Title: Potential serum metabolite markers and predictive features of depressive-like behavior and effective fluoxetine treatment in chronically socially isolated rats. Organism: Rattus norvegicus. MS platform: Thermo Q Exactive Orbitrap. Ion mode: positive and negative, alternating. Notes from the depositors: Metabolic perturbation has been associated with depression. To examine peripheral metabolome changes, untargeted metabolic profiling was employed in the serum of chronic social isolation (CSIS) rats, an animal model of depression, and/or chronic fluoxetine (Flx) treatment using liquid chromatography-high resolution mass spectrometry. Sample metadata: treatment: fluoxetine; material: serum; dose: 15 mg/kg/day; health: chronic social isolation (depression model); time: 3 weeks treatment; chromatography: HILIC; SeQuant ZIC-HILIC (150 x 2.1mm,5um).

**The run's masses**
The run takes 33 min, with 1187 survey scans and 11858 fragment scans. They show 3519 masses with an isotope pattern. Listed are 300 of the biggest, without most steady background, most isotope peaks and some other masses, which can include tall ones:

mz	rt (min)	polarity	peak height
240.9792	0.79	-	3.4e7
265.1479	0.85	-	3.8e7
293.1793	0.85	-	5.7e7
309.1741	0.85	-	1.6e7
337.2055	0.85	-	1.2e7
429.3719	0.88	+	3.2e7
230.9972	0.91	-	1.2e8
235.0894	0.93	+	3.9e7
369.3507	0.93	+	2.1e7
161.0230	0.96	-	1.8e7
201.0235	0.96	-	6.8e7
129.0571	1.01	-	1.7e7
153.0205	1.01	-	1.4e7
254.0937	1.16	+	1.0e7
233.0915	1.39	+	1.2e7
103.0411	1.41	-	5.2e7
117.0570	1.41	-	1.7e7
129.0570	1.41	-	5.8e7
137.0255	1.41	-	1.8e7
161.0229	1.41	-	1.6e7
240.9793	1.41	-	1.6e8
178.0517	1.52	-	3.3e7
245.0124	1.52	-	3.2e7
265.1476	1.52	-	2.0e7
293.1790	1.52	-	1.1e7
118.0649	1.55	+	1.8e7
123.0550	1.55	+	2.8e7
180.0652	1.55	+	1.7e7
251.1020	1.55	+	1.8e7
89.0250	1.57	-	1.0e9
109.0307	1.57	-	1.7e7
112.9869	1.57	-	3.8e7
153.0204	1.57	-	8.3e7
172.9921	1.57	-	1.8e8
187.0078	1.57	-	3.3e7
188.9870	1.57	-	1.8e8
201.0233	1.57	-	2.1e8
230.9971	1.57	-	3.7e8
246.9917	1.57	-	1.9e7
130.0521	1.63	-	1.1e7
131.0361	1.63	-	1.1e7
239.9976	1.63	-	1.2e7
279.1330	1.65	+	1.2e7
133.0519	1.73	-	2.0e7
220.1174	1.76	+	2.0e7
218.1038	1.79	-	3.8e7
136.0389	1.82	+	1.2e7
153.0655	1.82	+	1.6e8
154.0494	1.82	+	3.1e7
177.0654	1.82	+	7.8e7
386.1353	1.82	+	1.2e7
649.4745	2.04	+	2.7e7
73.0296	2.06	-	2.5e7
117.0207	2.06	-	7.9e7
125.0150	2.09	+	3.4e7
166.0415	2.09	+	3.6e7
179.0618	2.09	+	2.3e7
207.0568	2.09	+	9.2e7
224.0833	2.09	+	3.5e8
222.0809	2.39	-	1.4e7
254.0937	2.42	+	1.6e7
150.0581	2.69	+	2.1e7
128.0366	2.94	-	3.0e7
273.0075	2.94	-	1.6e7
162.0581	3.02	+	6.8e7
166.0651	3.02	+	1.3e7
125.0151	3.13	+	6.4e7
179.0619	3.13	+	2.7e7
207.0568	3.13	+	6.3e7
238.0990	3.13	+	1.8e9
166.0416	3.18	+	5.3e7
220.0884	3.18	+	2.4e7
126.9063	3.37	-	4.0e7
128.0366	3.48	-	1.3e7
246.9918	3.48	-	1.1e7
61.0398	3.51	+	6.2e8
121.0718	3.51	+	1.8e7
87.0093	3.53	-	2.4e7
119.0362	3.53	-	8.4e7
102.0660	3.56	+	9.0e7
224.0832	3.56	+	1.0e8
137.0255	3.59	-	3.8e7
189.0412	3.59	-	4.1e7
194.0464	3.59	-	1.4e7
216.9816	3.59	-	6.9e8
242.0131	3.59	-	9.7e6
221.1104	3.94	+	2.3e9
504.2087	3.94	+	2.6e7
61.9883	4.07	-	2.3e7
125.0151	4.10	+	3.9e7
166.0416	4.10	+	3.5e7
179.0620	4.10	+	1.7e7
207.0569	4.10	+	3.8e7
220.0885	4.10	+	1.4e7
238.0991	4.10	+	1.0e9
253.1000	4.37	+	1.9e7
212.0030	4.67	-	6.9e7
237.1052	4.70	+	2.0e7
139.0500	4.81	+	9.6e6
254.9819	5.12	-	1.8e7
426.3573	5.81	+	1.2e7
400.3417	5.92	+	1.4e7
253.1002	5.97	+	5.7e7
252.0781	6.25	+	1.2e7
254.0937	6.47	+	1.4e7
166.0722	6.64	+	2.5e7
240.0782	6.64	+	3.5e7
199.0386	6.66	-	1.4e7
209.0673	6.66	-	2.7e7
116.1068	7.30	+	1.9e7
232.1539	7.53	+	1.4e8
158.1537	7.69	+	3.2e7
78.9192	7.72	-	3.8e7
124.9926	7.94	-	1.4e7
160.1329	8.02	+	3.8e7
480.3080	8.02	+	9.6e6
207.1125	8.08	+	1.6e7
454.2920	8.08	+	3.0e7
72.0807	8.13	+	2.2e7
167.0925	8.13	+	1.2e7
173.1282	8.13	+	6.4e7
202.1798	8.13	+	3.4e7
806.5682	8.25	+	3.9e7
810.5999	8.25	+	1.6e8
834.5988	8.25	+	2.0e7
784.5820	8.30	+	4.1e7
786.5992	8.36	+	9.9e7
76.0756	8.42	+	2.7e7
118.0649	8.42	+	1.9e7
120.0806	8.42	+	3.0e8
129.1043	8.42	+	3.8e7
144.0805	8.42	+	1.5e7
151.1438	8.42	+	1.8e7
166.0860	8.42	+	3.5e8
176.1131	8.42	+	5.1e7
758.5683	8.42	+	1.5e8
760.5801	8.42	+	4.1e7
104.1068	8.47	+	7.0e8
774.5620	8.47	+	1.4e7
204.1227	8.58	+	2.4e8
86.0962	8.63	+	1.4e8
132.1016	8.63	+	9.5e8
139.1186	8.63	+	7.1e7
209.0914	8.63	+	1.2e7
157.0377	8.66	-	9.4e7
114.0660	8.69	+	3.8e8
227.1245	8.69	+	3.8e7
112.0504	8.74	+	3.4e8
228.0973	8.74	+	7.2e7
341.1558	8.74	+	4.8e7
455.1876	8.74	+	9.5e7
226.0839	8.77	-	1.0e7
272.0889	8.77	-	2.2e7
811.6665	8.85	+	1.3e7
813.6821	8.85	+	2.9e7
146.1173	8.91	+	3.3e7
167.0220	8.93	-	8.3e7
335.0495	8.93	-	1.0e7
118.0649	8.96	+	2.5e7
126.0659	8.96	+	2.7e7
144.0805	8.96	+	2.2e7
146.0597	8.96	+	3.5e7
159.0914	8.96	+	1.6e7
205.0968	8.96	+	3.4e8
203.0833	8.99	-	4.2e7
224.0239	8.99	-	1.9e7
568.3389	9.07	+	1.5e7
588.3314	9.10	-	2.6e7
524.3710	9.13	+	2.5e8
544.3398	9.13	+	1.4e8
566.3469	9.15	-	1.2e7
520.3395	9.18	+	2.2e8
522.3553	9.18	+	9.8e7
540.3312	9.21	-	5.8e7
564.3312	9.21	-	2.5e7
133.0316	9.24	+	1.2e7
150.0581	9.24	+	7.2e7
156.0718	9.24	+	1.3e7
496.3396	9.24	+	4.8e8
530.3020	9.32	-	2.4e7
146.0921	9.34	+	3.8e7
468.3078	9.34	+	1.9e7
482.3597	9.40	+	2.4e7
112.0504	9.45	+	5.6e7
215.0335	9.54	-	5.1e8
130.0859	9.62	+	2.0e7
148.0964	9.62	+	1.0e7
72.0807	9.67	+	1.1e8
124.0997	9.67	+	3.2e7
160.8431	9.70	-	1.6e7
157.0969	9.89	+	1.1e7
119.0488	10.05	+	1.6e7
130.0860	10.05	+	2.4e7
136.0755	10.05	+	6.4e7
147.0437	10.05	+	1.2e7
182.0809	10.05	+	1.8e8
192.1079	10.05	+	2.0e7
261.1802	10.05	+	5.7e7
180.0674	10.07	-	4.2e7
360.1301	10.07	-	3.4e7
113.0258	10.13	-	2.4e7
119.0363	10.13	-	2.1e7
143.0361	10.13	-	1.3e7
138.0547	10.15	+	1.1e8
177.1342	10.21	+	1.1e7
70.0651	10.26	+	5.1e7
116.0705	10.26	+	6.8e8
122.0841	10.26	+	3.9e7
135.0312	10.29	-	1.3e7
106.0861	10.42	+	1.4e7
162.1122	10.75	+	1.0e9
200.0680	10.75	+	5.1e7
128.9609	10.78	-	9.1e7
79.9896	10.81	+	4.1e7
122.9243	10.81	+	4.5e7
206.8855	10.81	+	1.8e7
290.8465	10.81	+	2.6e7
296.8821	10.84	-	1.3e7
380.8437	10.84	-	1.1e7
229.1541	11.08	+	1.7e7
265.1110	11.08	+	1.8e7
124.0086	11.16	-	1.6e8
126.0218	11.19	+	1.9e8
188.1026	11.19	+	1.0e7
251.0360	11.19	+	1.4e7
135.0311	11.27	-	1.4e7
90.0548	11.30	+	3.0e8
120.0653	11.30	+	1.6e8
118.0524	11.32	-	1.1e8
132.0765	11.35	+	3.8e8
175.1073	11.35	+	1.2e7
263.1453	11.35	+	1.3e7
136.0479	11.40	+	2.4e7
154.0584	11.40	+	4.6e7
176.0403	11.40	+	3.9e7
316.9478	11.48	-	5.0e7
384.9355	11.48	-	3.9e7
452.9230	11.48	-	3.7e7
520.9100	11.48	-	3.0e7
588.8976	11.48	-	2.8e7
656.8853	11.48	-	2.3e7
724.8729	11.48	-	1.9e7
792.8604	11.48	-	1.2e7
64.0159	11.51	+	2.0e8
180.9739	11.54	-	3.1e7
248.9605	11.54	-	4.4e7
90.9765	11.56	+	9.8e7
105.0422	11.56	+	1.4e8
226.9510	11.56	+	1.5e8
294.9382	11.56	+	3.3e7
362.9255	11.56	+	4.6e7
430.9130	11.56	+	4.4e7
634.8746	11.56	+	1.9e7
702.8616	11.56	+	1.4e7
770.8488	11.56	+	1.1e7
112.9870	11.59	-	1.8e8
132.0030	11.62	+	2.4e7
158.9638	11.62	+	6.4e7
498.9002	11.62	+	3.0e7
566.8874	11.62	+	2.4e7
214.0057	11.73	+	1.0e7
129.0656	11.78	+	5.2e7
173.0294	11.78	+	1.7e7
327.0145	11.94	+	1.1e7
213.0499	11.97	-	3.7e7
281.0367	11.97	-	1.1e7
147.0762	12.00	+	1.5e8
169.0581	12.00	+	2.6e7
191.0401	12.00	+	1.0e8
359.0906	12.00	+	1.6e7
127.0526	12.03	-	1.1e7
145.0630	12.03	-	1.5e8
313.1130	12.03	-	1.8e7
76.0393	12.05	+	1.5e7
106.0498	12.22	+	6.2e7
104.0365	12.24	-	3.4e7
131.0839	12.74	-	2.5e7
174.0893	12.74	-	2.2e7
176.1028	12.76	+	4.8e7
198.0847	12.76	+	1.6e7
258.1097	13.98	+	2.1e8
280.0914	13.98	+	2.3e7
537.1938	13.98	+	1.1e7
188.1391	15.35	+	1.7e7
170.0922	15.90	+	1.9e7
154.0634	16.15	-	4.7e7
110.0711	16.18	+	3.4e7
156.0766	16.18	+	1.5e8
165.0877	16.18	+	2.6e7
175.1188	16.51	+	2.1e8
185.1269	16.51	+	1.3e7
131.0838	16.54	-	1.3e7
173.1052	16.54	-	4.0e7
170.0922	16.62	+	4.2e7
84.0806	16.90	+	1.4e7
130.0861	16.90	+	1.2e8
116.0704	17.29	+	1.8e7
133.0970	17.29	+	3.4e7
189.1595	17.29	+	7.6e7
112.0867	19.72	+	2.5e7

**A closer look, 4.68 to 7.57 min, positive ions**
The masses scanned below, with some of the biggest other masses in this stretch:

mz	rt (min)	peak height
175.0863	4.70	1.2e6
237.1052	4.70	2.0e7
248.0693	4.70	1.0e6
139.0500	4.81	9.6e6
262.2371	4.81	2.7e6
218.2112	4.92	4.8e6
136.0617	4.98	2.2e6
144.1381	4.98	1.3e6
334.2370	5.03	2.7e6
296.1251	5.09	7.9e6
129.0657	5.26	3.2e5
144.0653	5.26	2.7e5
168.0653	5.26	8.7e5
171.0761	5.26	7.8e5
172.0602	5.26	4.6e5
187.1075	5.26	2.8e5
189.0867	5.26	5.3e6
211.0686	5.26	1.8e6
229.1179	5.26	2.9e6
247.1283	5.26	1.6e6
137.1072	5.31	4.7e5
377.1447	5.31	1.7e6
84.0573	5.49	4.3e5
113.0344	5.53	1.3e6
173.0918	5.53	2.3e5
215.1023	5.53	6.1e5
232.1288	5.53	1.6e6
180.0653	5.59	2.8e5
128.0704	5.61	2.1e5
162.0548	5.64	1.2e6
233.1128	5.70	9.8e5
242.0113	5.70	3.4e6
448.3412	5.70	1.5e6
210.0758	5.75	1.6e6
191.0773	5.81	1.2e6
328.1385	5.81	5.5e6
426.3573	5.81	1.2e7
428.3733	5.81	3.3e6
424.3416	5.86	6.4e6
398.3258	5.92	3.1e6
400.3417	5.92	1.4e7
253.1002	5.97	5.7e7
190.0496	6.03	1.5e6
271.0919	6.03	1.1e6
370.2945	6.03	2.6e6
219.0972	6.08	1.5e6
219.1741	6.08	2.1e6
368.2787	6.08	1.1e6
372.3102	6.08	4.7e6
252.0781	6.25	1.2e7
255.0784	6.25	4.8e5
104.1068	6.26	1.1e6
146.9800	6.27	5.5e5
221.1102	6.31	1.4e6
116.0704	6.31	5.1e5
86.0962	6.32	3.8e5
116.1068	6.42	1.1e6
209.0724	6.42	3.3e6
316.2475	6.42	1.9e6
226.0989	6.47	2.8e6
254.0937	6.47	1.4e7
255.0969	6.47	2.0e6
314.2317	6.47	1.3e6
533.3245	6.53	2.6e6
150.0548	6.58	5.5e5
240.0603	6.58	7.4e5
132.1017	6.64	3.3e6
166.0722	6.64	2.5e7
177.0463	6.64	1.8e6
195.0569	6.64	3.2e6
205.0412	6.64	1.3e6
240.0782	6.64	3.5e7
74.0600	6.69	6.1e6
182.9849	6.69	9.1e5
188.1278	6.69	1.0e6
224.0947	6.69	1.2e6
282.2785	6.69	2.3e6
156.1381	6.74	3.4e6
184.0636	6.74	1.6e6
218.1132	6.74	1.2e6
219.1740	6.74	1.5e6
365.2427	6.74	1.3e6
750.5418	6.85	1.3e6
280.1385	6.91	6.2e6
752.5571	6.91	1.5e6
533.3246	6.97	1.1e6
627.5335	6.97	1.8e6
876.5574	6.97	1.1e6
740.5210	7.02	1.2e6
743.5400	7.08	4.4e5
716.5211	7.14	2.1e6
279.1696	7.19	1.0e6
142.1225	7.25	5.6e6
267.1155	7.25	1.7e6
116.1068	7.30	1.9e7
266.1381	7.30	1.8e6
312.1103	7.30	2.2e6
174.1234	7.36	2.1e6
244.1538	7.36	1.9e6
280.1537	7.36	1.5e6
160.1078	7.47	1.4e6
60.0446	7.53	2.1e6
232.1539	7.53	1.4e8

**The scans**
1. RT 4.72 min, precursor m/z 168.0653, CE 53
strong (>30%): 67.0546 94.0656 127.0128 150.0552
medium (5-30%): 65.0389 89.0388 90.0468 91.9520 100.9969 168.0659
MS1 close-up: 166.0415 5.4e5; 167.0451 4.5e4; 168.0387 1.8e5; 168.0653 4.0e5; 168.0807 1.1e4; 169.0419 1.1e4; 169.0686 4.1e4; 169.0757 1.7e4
[M+H]+ of C8H9NO3, probably Pyridoxal, Cc1ncc(CO)c(C=O)c1O. Class: Pyridines and derivatives.
Candidates for C8H9NO3 [M+H]+, with the chance of each: Pyridoxal, Cc1ncc(CO)c(C=O)c1O (75%); other (25%)
Assigned peaks: m/z 65.0389 C5H5+; m/z 67.0546 C5H7+; m/z 89.0388 C7H5+; m/z 90.0468 C7H6+•; m/z 94.0656 C6H8N+; m/z 150.0552 C8H8NO2+; m/z 168.0659 precursor

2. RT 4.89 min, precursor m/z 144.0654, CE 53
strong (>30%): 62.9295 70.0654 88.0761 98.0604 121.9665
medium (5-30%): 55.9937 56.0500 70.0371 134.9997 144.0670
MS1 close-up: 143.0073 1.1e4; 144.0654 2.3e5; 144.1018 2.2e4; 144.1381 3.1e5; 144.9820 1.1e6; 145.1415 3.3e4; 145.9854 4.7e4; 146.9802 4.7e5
Ion formula probably C6H10NO3+. The spectrum may be mixed.
Candidates for C6H9NO3 [M+H]+, with the chance of each: 2,5-dimethyl-4,5-dihydro-1,3-oxazole-4-carboxylic acid, CC1=NC(C(=O)O)C(C)O1 (25%); CC1=NC(C(=O)O)CCO1 (in silico) (7%); O=C1CCCC(C(=O)O)N1 (4%); other (64%)
Assigned peaks: m/z 56.0500 C3H6N+; m/z 70.0654 C4H8N+; m/z 88.0761 C4H10NO+; m/z 98.0604 C5H8NO+; m/z 144.0670 precursor

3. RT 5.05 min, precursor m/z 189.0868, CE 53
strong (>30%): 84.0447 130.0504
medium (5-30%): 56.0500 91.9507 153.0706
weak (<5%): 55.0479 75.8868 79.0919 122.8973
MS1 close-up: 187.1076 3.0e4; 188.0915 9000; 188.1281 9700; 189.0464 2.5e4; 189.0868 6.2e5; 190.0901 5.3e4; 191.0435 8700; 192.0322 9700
[M+H]+ of C7H12N2O4; best candidate, uncertain: Aceglutamide, CC(=O)NC(CCC(N)=O)C(=O)O. Class: Carboxylic acids and derivatives.
Candidates for C7H12N2O4 [M+H]+, with the chance of each: Aceglutamide, CC(=O)NC(CCC(N)=O)C(=O)O (67%); other (33%)
Assigned peaks: m/z 56.0500 C3H6N+; m/z 84.0447 C4H6NO+; m/z 130.0504 C5H8NO3+

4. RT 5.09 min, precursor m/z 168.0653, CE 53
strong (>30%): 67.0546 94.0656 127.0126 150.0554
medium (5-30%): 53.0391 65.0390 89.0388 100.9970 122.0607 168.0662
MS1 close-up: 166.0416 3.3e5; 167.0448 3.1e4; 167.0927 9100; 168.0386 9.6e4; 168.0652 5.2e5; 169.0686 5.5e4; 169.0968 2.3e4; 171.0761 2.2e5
[M+H]+ of C8H9NO3, probably Pyridoxal, Cc1ncc(CO)c(C=O)c1O. Class: Pyridines and derivatives.
Candidates for C8H9NO3 [M+H]+, with the chance of each: Pyridoxal, Cc1ncc(CO)c(C=O)c1O (75%); other (25%)
Assigned peaks: m/z 53.0391 C4H5+; m/z 65.0390 C5H5+; m/z 67.0546 C5H7+; m/z 89.0388 C7H5+; m/z 94.0656 C6H8N+; m/z 122.0607 C7H8NO+; m/z 150.0554 C8H8NO2+; m/z 168.0662 precursor

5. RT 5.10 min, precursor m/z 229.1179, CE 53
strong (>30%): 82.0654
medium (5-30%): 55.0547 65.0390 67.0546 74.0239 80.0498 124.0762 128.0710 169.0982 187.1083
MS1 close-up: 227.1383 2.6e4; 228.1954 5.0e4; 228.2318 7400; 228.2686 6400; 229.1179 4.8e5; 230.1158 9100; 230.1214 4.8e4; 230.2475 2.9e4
Ion formula C10H17N2O4+; adduct and structure open. Class: Carboxylic acids and derivatives.
Assigned peaks: m/z 55.0547 C4H7+; m/z 65.0390 C5H5+; m/z 67.0546 C5H7+; m/z 74.0239 C2H4NO2+; m/z 80.0498 C5H6N+; m/z 82.0654 C5H8N+; m/z 124.0762 C7H10NO+; m/z 128.0710 C6H10NO2+; m/z 169.0982 C8H13N2O2+; m/z 187.1083 C8H15N2O3+

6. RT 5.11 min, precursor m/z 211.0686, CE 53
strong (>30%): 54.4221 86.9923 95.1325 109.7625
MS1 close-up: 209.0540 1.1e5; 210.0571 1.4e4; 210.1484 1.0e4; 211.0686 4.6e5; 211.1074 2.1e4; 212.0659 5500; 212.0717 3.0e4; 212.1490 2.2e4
Comes out with scan 3, and together they fit one molecule, C7H12N2O4, as [M+H]+ there and [M+Na]+ here. So this ion is probably C7H12N2NaO4+.

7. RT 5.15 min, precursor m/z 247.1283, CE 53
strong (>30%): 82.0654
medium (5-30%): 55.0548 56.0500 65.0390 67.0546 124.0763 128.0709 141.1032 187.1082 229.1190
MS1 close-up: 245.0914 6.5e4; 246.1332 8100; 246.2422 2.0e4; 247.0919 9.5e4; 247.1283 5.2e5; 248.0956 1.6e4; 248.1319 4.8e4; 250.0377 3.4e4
C10H19N2O5+; most likely C10H18N2O5 as [M+H]+. No structure assigned. Class: Carboxylic acids and derivatives.
Candidates for C10H18N2O5 [M+H]+, with the chance of each: CC(=O)NCC(O)CCC(NC(C)=O)C(=O)O (in silico) (13%); other (87%)
Assigned peaks: m/z 55.0548 C4H7+; m/z 56.0500 C3H6N+; m/z 65.0390 C5H5+; m/z 67.0546 C5H7+; m/z 82.0654 C5H8N+; m/z 124.0763 C7H10NO+; m/z 128.0709 C6H10NO2+; m/z 141.1032 C7H13N2O+; m/z 187.1082 C8H15N2O3+; m/z 229.1190 C10H17N2O4+

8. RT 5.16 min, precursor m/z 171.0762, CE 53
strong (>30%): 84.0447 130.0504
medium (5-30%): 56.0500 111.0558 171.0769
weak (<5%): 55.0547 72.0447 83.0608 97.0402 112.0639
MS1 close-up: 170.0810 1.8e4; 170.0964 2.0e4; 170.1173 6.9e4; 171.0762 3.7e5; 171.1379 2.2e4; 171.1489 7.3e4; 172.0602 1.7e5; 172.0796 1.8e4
Ion formula C7H11N2O3+; adduct and structure open. Class: Carboxylic acids and derivatives.
Assigned peaks: m/z 56.0500 C3H6N+; m/z 84.0447 C4H6NO+; m/z 111.0558 C5H7N2O+; m/z 130.0504 C5H8NO3+; m/z 171.0769 precursor

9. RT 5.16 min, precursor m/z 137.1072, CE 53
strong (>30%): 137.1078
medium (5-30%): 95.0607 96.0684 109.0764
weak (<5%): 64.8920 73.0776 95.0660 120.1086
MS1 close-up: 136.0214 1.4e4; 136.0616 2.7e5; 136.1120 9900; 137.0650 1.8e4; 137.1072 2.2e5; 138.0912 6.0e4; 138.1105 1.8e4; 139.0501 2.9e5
Ion formula C8H13N2+; adduct and structure open.
Assigned peaks: m/z 95.0607 C5H7N2+; m/z 109.0764 C6H9N2+; m/z 137.1078 precursor

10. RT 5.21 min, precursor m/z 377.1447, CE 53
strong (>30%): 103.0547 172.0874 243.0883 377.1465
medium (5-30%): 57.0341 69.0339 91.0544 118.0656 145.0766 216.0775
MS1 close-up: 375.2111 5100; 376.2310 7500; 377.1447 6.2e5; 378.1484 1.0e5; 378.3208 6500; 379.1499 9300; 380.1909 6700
[M+H]+ of C17H20N4O6. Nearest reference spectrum Riboflavin, Cc1cc2nc3c(=O)[nH]c(=O)nc-3n(CC(O)C(O)C(O)CO)c2cc1C; the fit is partial, so an isomer is as likely. Belongs to Organoheterocyclic compounds / Pteridines and derivatives.
Assigned peaks: m/z 57.0341 C3H5O+; m/z 69.0339 C4H5O+; m/z 91.0544 C7H7+; m/z 103.0547 C8H7+; m/z 118.0656 C8H8N+; m/z 145.0766 C9H9N2+; m/z 172.0874 C10H10N3+; m/z 216.0775 C11H10N3O2+; m/z 243.0883 C12H11N4O2+; m/z 377.1465 precursor

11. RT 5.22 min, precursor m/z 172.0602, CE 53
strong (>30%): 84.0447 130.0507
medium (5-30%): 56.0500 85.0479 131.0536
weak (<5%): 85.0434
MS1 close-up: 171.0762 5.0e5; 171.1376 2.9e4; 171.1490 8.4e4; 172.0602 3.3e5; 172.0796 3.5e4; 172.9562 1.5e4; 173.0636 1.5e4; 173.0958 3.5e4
Ion formula C7H10NO4+; adduct and structure open.
Candidates, with the chance of each: 1-acetyl-5-oxopyrrolidine-2-carboxylic acid, CC(=O)N1C(=O)CCC1C(=O)O as [M+H]+ (12%); N-acetyl-dl-glutamic acid, CC(=O)NC(CCC(=O)O)C(=O)O as [M+H-H2O]+ (3%); other (85%)
Assigned peaks: m/z 56.0500 C3H6N+; m/z 84.0447 C4H6NO+; m/z 130.0507 C5H8NO3+

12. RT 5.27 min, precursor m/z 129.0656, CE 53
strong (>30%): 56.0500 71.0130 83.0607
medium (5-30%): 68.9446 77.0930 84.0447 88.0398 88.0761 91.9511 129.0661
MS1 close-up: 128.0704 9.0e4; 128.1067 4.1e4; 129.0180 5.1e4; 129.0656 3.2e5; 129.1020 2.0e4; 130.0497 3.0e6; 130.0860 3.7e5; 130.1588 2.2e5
C5H9N2O2+; most likely C5H8N2O2 as [M+H]+. No structure assigned. Class: Carboxylic acids and derivatives.
Candidates for C5H8N2O2 [M+H]+, with the chance of each: 1,2,5,6-tetrahydropyrimidine-6-carboxylic acid, O=C(O)C1CC=NCN1 (8%); 2-methyl-4,5-dihydro-1H-imidazole-5-carboxylic acid, CC1=NCC(C(=O)O)N1 (6%); other (86%)
Assigned peaks: m/z 56.0500 C3H6N+; m/z 71.0130 C3H3O2+; m/z 83.0607 C4H7N2+; m/z 84.0447 C4H6NO+; m/z 88.0398 C3H6NO2+; m/z 129.0661 precursor

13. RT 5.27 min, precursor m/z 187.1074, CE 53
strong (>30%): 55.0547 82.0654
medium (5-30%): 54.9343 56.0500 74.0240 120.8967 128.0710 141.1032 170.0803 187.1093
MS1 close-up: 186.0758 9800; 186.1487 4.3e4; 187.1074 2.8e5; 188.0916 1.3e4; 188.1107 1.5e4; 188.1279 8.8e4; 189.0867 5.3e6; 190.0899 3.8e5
Elutes with scan 7, whose fragments include this mass, so it may be a piece formed before the scan. From this scan alone: Ion formula C8H15N2O3+; adduct and structure open. Class: Carboxylic acids and derivatives.
Assigned peaks: m/z 55.0547 C4H7+; m/z 56.0500 C3H6N+; m/z 74.0240 C2H4NO2+; m/z 82.0654 C5H8N+; m/z 128.0710 C6H10NO2+; m/z 141.1032 C7H13N2O+; m/z 187.1093 precursor

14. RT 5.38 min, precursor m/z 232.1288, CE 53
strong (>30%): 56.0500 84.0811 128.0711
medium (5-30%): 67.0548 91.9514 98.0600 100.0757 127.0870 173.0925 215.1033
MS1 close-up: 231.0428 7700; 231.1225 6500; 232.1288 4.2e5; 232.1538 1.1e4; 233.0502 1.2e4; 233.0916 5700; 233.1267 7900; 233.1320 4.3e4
C9H18N3O4+; most likely C9H17N3O4 as [M+H]+. No structure assigned. Class: Carboxylic acids and derivatives.
Candidates for C9H17N3O4 [M+H]+, with the chance of each: N-acetylhomocitrulline, CC(=O)NC(CCCCNC(N)=O)C(=O)O (48%); other (52%)
Assigned peaks: m/z 56.0500 C3H6N+; m/z 67.0548 C5H7+; m/z 84.0811 C5H10N+; m/z 98.0600 C5H8NO+; m/z 100.0757 C5H10NO+; m/z 127.0870 C6H11N2O+; m/z 128.0711 C6H10NO2+; m/z 173.0925 C7H13N2O3+; m/z 215.1033 C9H15N2O4+

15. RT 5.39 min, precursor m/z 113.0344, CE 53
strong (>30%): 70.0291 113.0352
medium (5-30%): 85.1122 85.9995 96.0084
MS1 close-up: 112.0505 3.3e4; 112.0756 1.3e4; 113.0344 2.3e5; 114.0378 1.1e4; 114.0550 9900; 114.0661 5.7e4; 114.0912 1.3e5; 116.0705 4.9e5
C4H5N2O2+; most likely C4H4N2O2 as [M+H]+. No structure assigned.
Candidates for C4H4N2O2 [M+H]+, with the chance of each: Uracil, O=c1cc[nH]c(=O)[nH]1 (38%); other (62%)
Assigned peaks: m/z 70.0291 C3H4NO+; m/z 96.0084 C4H2NO2+; m/z 113.0352 precursor

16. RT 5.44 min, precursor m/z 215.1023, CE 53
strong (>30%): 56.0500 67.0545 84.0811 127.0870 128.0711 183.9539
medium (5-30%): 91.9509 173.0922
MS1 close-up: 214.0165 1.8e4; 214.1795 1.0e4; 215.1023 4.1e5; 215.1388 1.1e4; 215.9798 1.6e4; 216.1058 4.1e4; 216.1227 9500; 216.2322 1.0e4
Appears at about the same time as scan 14, and together they fit one molecule, C9H17N3O4, as [M+H]+ there and [M+H-NH3]+ here. So this ion is probably C9H15N2O4+.
Assigned peaks: m/z 56.0500 C3H6N+; m/z 67.0545 C5H7+; m/z 84.0811 C5H10N+; m/z 127.0870 C6H11N2O+; m/z 128.0711 C6H10NO2+; m/z 173.0922 C7H13N2O3+

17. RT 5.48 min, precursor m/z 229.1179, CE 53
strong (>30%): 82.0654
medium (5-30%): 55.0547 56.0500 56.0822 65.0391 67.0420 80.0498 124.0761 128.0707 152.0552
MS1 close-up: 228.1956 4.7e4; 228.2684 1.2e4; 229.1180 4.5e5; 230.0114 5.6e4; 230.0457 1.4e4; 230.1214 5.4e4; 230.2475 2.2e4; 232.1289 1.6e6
This mass peaks at the same time as that of scan 7, and the two masses fit one molecule, C10H18N2O5, as [M+H]+ there and [M+H-H2O]+ here. The ion is then C10H17N2O4+.
Assigned peaks: m/z 55.0547 C4H7+; m/z 56.0500 C3H6N+; m/z 65.0391 C5H5+; m/z 80.0498 C5H6N+; m/z 82.0654 C5H8N+; m/z 124.0761 C7H10NO+; m/z 128.0707 C6H10NO2+

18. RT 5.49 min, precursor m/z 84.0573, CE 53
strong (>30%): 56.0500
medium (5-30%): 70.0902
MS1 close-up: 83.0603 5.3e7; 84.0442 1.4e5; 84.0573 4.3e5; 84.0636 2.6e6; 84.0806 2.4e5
C3H6N3+; most likely C3H5N3 as [M+H]+. No structure assigned. The spectrum may be mixed.

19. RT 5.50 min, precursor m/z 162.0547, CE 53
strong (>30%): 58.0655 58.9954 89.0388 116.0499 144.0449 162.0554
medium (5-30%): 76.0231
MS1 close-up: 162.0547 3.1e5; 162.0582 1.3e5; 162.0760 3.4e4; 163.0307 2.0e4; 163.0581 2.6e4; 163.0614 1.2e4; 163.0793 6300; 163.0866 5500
C9H8NO2+; most likely C9H7NO2 as [M+H]+. No structure assigned.
Candidates for C9H7NO2 [M+H]+, with the chance of each: quinoline-2,6-diol, Oc1ccc2nc(O)ccc2c1 (17%); 2,8-Quinolinediol, O=c1ccc2cccc(O)c2[nH]1 (13%); 2,4-Quinolinediol, Oc1cc(O)c2ccccc2n1 (7%); 7-hydroxy-1H-quinolin-2-one, O=c1ccc2ccc(O)cc2[nH]1 (4%); 5-hydroxy-1H-quinolin-2-one, O=c1ccc2c(O)cccc2[nH]1 (4%); other (55%)
Assigned peaks: m/z 89.0388 C7H5+; m/z 116.0499 C8H6N+; m/z 144.0449 C9H6NO+; m/z 162.0554 precursor

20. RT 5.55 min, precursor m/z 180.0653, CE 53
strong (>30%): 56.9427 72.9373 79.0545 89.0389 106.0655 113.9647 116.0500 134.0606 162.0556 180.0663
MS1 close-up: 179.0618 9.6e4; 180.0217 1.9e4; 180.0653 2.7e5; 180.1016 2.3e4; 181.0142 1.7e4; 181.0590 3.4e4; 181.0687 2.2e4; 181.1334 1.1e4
C9H10NO3+; most likely C9H9NO3 as [M+H]+. No structure assigned.
Assigned peaks: m/z 79.0545 C6H7+; m/z 89.0389 C7H5+; m/z 106.0655 C7H8N+; m/z 116.0500 C8H6N+; m/z 134.0606 C8H8NO+; m/z 162.0556 C9H8NO2+; m/z 180.0663 precursor

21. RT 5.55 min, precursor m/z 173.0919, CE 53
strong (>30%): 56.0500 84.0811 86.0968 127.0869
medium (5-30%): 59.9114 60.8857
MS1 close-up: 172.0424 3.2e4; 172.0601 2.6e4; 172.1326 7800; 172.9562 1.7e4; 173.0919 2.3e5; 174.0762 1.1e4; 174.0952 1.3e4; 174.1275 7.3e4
Ion formula C7H13N2O3+; adduct and structure open.
Assigned peaks: m/z 56.0500 C3H6N+; m/z 84.0811 C5H10N+; m/z 86.0968 C5H12N+; m/z 127.0869 C6H11N2O+

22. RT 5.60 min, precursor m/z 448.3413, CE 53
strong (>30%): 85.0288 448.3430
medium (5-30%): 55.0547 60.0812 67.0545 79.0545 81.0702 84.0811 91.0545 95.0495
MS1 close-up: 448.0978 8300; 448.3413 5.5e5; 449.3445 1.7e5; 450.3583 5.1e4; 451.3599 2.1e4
[M+H]+ of C27H45NO4. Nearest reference: CAR 20:4; the fit is partial. Class: acylcarnitine.
Assigned peaks: m/z 55.0547 C4H7+; m/z 60.0812 C3H10N+; m/z 67.0545 C5H7+; m/z 79.0545 C6H7+; m/z 81.0702 C6H9+; m/z 84.0811 C5H10N+; m/z 85.0288 C4H5O2+; m/z 91.0545 C7H7+; m/z 448.3430 precursor

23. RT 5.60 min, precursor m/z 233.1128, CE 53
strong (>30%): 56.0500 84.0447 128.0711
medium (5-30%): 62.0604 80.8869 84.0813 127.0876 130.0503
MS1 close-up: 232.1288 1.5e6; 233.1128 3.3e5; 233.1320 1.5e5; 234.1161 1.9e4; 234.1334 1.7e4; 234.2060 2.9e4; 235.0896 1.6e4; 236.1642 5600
C9H17N2O5+; most likely C9H16N2O5 as [M+H]+. No structure assigned. Class: Carboxylic acids and derivatives.
Candidates for C9H16N2O5 [M+H]+, with the chance of each: 2-acetamido-5-(2-hydroxyethylamino)-5-oxopentanoic acid, CC(=O)NC(CCC(=O)NCCO)C(=O)O (in silico) (16%); other (84%)
Assigned peaks: m/z 56.0500 C3H6N+; m/z 62.0604 C2H8NO+; m/z 84.0447 C4H6NO+; m/z 84.0813 C5H10N+; m/z 127.0876 C6H11N2O+; m/z 128.0711 C6H10NO2+; m/z 130.0503 C5H8NO3+

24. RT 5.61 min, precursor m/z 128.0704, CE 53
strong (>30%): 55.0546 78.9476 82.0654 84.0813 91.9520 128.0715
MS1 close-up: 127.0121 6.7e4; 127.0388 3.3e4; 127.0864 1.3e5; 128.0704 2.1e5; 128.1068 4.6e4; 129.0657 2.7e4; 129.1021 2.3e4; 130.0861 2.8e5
Ion formula C6H10NO2+; adduct and structure open.
Candidates for C6H9NO2 [M+H]+, with the chance of each: 2,3,4,5-tetrahydropyridine-2-carboxylic acid, O=C(O)C1CCCC=N1 (19%); O=C(O)C1=NCCCC1 (14%); 3-azabicyclo[3.1.0]hexane-2-carboxylic acid, O=C(O)C1NCC2CC21 (7%); other (60%)
Assigned peaks: m/z 55.0546 C4H7+; m/z 82.0654 C5H8N+; m/z 84.0813 C5H10N+; m/z 128.0715 precursor

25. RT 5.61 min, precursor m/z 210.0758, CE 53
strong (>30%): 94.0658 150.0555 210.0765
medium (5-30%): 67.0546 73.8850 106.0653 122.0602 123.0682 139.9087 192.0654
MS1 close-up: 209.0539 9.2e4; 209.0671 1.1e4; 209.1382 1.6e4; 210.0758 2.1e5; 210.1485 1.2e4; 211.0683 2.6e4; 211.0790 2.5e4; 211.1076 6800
C10H12NO4+; most likely C10H11NO4 as [M+H]+. No structure assigned. Class: Pyridines and derivatives.
Candidates for C10H11NO4 [M+H]+, with the chance of each: (4-formyl-5-hydroxy-6-methyl-3-pyridinyl)methyl acetate, CC(=O)OCc1cnc(C)c(O)c1C=O (in silico) (17%); 3-(4-formyl-5-hydroxy-6-methyl-3-pyridinyl)propanoic acid, Cc1ncc(CCC(=O)O)c(C=O)c1O (5%); other (78%)
Assigned peaks: m/z 67.0546 C5H7+; m/z 94.0658 C6H8N+; m/z 106.0653 C7H8N+; m/z 122.0602 C7H8NO+; m/z 123.0682 C7H9NO+•; m/z 150.0555 C8H8NO2+; m/z 192.0654 C10H10NO3+; m/z 210.0765 precursor

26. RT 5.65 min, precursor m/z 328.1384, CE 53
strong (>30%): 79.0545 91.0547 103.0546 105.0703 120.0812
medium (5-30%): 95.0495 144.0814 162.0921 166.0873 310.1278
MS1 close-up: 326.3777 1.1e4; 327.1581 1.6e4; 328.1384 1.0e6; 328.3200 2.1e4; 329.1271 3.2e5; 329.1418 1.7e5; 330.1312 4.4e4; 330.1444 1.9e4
C15H22NO7+; most likely C15H21NO7 as [M+H]+. No structure assigned.
Candidates for C15H21NO7 [M+H]+, with the chance of each: O=CC(NC(Cc1ccccc1)C(=O)O)C(O)C(O)C(O)CO (13%); O=C(O)C(Cc1ccccc1)NC1OC(CO)C(O)C(O)C1O (in silico) (5%); other (82%)
Assigned peaks: m/z 79.0545 C6H7+; m/z 91.0547 C7H7+; m/z 95.0495 C6H7O+; m/z 103.0546 C8H7+; m/z 105.0703 C8H9+; m/z 120.0812 C8H10N+; m/z 144.0814 C10H10N+; m/z 162.0921 C10H12NO+; m/z 166.0873 C9H12NO2+

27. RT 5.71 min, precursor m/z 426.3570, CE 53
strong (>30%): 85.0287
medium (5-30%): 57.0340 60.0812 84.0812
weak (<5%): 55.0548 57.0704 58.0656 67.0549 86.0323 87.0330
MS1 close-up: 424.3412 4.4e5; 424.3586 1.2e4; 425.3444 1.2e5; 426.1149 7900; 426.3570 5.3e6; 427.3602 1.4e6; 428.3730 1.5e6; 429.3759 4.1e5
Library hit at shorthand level: CAR 18:1 | C25H47NO4 | [M+H]+. (acylcarnitine).
Assigned peaks: m/z 55.0548 C4H7+; m/z 57.0340 C3H5O+; m/z 57.0704 C4H9+; m/z 60.0812 C3H10N+; m/z 67.0549 C5H7+; m/z 85.0287 C4H5O2+

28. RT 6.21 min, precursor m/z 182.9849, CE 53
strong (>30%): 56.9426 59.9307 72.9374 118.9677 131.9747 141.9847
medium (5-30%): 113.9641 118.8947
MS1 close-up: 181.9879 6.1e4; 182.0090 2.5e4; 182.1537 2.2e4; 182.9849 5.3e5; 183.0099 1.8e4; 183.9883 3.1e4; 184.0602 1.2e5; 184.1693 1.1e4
Likely inorganic or metal-containing ion.

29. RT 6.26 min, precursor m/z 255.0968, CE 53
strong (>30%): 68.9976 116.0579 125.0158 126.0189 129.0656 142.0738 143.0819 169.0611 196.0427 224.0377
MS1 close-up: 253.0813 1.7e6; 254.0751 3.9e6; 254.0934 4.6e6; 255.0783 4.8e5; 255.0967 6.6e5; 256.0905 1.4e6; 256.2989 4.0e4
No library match. Formula: undetermined.

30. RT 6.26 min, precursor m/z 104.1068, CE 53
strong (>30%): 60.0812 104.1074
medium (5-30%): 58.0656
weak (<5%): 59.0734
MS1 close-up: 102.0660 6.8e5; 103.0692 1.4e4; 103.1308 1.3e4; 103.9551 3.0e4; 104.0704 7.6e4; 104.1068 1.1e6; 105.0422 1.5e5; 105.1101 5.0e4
[M]+ of C5H14NO; a weak lead is Choline, C[N+](C)(C)CCO or something close to it. Class: Organonitrogen compounds.
Candidates for C5H14NO [M]+, with the chance of each: Choline, C[N+](C)(C)CCO (23%); other (77%)
Assigned peaks: m/z 58.0656 C3H8N+; m/z 60.0812 C3H10N+; m/z 104.1074 precursor

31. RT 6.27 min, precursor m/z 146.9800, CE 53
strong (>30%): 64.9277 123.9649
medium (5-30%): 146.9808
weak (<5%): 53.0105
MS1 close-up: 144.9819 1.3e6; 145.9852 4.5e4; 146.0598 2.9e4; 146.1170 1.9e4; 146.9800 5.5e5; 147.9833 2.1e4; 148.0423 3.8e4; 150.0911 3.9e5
Likely inorganic or metal-containing ion. This scan alone may not settle the call.

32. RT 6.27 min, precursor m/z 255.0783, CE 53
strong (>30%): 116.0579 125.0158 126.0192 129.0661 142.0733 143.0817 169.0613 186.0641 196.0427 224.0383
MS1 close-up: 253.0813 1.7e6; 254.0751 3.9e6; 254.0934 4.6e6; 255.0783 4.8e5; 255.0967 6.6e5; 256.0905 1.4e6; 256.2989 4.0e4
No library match. Formula: undetermined. Precursor loses CH5N to 224.0383. The spectrum may be mixed.

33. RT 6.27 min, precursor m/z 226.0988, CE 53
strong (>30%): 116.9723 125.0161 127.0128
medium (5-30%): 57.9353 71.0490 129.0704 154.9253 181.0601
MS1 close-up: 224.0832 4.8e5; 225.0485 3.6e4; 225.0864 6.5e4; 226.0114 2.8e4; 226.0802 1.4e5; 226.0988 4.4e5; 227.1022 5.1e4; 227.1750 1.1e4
Ion formula C12H17ClNO+; adduct and structure open. This scan alone may not settle the call. Some main peaks are unassigned, so the spectrum may be mixed.

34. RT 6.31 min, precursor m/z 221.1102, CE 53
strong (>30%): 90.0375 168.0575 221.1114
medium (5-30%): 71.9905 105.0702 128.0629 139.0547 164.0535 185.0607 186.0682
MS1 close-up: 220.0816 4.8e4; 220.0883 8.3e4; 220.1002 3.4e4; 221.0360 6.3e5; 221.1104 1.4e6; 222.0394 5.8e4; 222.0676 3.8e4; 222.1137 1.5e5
[M+H]+ of C12H16N2S, probably Xylazine, Cc1cccc(C)c1NC1=NCCCS1. Class: Benzene and substituted derivatives.
Candidates for C12H16N2S [M+H]+, with the chance of each: Xylazine, Cc1cccc(C)c1NC1=NCCCS1 (77%); other (23%)
Assigned peaks: m/z 71.9905 C2H2NS+; m/z 90.0375 C3H8NS+; m/z 105.0702 C8H9+ (piece *c1c(C)cccc1C); m/z 128.0629 C10H8+•; m/z 164.0535 C9H10NS+; m/z 221.1114 precursor

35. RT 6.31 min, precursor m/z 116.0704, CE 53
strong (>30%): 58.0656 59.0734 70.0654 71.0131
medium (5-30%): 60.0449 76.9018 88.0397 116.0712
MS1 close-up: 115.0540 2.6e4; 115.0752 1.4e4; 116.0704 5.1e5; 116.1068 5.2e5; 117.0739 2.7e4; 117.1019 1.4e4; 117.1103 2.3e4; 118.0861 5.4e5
[M+H]+ of C5H9NO2, probably Proline, O=C(O)C1CCCN1. Class: Carboxylic acids and derivatives. The spectrum may be mixed.
Candidates for C5H9NO2 [M+H]+, with the chance of each: Proline, O=C(O)C1CCCN1 (84%); other (16%)
Assigned peaks: m/z 58.0656 C3H8N+; m/z 60.0449 C2H6NO+; m/z 70.0654 C4H8N+ pyrrolinium (proline/pyrrolidine immonium); m/z 71.0131 C3H3O2+; m/z 88.0397 C3H6NO2+; m/z 116.0712 precursor

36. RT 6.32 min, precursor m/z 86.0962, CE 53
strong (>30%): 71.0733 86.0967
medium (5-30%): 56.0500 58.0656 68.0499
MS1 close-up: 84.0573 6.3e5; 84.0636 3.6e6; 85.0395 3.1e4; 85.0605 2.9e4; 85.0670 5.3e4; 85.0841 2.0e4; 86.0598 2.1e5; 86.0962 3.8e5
Ion formula C5H12N+; adduct and structure open. This scan alone may not settle the call.
Assigned peaks: m/z 56.0500 C3H6N+; m/z 58.0656 C3H8N+; m/z 86.0967 precursor

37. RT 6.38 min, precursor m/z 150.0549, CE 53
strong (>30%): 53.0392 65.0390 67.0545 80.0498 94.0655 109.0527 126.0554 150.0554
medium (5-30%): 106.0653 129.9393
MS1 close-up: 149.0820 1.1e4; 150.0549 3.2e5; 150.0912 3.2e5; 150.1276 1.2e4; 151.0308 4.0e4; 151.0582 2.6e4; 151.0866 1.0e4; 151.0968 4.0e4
Ion formula C8H8NO2+; adduct and structure open. The spectrum may be mixed.
Assigned peaks: m/z 53.0392 C4H5+; m/z 65.0390 C5H5+; m/z 67.0545 C5H7+; m/z 80.0498 C5H6N+; m/z 94.0655 C6H8N+; m/z 106.0653 C7H8N+; m/z 109.0527 C6H7NO+•; m/z 150.0554 precursor

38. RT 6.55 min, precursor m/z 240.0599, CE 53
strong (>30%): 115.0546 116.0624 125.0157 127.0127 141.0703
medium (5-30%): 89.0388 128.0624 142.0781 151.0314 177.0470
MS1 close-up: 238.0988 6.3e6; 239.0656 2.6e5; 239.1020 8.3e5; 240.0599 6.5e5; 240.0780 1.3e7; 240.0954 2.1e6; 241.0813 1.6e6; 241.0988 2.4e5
Ion formula probably C12H13ClNO2+. The selected precursor is its M+2 isotope peak. The spectrum may be mixed.

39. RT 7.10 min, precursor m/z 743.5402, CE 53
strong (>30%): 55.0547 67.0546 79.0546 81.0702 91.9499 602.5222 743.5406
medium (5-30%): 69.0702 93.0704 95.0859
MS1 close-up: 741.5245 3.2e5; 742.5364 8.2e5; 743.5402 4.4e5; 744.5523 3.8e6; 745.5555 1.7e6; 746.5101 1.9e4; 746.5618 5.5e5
Ion formula C41H77NO8P+; adduct and structure open. Class: Glycerophospholipids. The selected precursor is its M+1 isotope peak.

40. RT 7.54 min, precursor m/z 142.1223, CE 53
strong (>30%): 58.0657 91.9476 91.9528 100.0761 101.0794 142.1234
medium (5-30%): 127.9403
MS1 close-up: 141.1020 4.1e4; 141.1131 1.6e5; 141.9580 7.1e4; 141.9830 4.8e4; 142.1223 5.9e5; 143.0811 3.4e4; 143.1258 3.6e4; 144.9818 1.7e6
Ion formula probably C8H16NO+. Some main peaks are unassigned, so the spectrum may be mixed.

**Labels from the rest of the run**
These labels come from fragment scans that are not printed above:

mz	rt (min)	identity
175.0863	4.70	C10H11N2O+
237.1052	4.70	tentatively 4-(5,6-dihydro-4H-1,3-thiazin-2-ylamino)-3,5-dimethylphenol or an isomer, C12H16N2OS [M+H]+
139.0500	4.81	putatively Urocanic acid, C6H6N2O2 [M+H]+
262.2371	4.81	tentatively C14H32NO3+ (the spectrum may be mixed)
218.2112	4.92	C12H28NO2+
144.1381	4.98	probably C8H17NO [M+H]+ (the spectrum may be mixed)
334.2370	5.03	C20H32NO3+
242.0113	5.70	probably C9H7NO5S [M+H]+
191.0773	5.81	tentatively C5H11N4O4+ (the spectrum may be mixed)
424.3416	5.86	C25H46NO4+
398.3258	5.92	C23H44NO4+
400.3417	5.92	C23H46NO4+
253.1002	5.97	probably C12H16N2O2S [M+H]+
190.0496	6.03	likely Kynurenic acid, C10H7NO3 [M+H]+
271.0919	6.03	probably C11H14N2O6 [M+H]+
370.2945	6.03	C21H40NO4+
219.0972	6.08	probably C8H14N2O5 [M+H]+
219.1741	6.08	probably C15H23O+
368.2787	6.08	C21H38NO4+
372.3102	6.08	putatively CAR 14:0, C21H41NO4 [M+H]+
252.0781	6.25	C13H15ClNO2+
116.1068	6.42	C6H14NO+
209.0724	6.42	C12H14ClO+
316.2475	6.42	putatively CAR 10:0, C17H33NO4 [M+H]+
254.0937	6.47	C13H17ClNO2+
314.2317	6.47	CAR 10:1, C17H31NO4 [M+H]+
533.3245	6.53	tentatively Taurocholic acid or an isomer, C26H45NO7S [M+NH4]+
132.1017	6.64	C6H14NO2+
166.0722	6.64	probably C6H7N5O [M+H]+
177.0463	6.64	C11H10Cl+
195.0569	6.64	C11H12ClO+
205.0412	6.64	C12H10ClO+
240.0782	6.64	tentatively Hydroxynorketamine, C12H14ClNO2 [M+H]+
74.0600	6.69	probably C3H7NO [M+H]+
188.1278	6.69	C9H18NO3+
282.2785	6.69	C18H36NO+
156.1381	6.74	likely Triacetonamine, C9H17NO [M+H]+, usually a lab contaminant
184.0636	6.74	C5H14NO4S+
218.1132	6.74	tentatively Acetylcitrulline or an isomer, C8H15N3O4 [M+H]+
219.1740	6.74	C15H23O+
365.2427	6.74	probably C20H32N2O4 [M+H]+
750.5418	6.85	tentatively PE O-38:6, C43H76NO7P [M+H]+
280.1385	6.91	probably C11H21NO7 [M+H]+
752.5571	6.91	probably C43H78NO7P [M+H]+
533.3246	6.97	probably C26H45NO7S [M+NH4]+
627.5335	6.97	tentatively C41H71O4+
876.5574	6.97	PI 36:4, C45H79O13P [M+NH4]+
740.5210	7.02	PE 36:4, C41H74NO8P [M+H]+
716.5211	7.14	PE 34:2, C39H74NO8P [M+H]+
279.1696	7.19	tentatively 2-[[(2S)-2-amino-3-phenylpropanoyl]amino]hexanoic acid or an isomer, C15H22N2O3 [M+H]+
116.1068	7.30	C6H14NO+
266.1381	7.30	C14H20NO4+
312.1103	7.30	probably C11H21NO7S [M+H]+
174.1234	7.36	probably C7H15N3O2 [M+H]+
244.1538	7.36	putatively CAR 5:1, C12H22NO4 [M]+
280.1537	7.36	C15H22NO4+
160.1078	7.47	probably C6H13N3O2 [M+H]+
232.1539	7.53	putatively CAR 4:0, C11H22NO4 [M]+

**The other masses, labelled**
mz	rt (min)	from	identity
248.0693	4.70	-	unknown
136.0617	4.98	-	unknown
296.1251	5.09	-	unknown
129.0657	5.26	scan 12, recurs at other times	probably C5H8N2O2 [M+H]+ (perhaps background, or a peak's tail)
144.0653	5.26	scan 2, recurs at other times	tentatively C6H10NO3+ (the spectrum may be mixed) (perhaps background, or a peak's tail)
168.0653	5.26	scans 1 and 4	likely Pyridoxal, C8H9NO3 [M+H]+
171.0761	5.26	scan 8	C7H11N2O3+
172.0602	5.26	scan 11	C7H10NO4+
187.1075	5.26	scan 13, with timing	C8H15N2O3+, probably an in-source fragment of the molecule that gives 247.1283 (C10H18N2O5)
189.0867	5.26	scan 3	tentatively Aceglutamide, C7H12N2O4 [M+H]+
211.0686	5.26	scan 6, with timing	probably [M+Na]+ of the molecule that gives 189.0867 (tentatively Aceglutamide)
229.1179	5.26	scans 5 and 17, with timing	probably [M+H-H2O]+ of the molecule that gives 247.1283 (C10H18N2O5)
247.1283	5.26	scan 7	probably C10H18N2O5 [M+H]+
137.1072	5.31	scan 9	C8H13N2+
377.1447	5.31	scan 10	tentatively Riboflavin or an isomer, C17H20N4O6 [M+H]+
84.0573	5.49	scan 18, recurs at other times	probably C3H5N3 [M+H]+ (the spectrum may be mixed) (perhaps background, or a peak's tail)
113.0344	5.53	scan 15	probably C4H4N2O2 [M+H]+
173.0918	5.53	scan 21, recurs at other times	C7H13N2O3+ (perhaps background, or a peak's tail)
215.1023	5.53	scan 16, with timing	probably [M+H-NH3]+ of the molecule that gives 232.1288 (C9H17N3O4)
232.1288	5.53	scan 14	probably C9H17N3O4 [M+H]+
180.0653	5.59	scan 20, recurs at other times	probably C9H9NO3 [M+H]+ (perhaps background, or a peak's tail)
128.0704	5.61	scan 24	C6H10NO2+
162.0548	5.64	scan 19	probably C9H7NO2 [M+H]+
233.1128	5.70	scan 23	probably C9H16N2O5 [M+H]+
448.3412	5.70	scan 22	tentatively CAR 20:4 or an isomer, C27H45NO4 [M+H]+
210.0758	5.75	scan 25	probably C10H11NO4 [M+H]+
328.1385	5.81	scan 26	probably C15H21NO7 [M+H]+
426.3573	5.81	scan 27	putatively CAR 18:1, C25H47NO4 [M+H]+
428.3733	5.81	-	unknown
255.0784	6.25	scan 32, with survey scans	probably an isotope peak of 252.0781
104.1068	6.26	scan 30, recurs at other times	tentatively Choline or an isomer, C5H14NO [M]+ (perhaps background, or a peak's tail)
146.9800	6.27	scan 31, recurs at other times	probably an inorganic or metal-containing ion (perhaps background, or a peak's tail)
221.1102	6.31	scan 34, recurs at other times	likely Xylazine, C12H16N2S [M+H]+ (perhaps background, or a peak's tail)
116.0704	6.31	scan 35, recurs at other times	likely Proline, C5H9NO2 [M+H]+ (the spectrum may be mixed) (perhaps background, or a peak's tail)
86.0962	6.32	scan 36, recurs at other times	probably C5H12N+ (perhaps background, or a peak's tail)
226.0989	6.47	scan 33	probably C12H17ClNO+ (the spectrum may be mixed)
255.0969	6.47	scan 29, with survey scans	probably an isotope peak of 254.0937
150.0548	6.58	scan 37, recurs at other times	C8H8NO2+ (the spectrum may be mixed) (perhaps background, or a peak's tail)
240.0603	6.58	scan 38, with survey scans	probably an isotope peak of 238.0625
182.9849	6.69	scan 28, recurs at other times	probably an inorganic or metal-containing ion (perhaps background, or a peak's tail)
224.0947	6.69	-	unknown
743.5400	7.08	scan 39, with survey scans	probably an isotope peak of 742.5360
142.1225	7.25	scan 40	tentatively C8H16NO+ (the spectrum may be mixed)
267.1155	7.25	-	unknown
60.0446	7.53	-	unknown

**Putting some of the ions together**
- At 5.26 min, 2 masses probably come from one molecule, tentatively Aceglutamide (C7H12N2O4): 189.0867 [M+H]+ and 211.0686 [M+Na]+.
- At 5.26 min, 3 masses probably come from one molecule, C10H18N2O5: 247.1283 [M+H]+, 229.1179 [M+H-H2O]+ and 187.1075 fragment.
- At 5.53 min, 2 masses probably come from one molecule, C9H17N3O4: 232.1288 [M+H]+ and 215.1023 [M+H-NH3]+.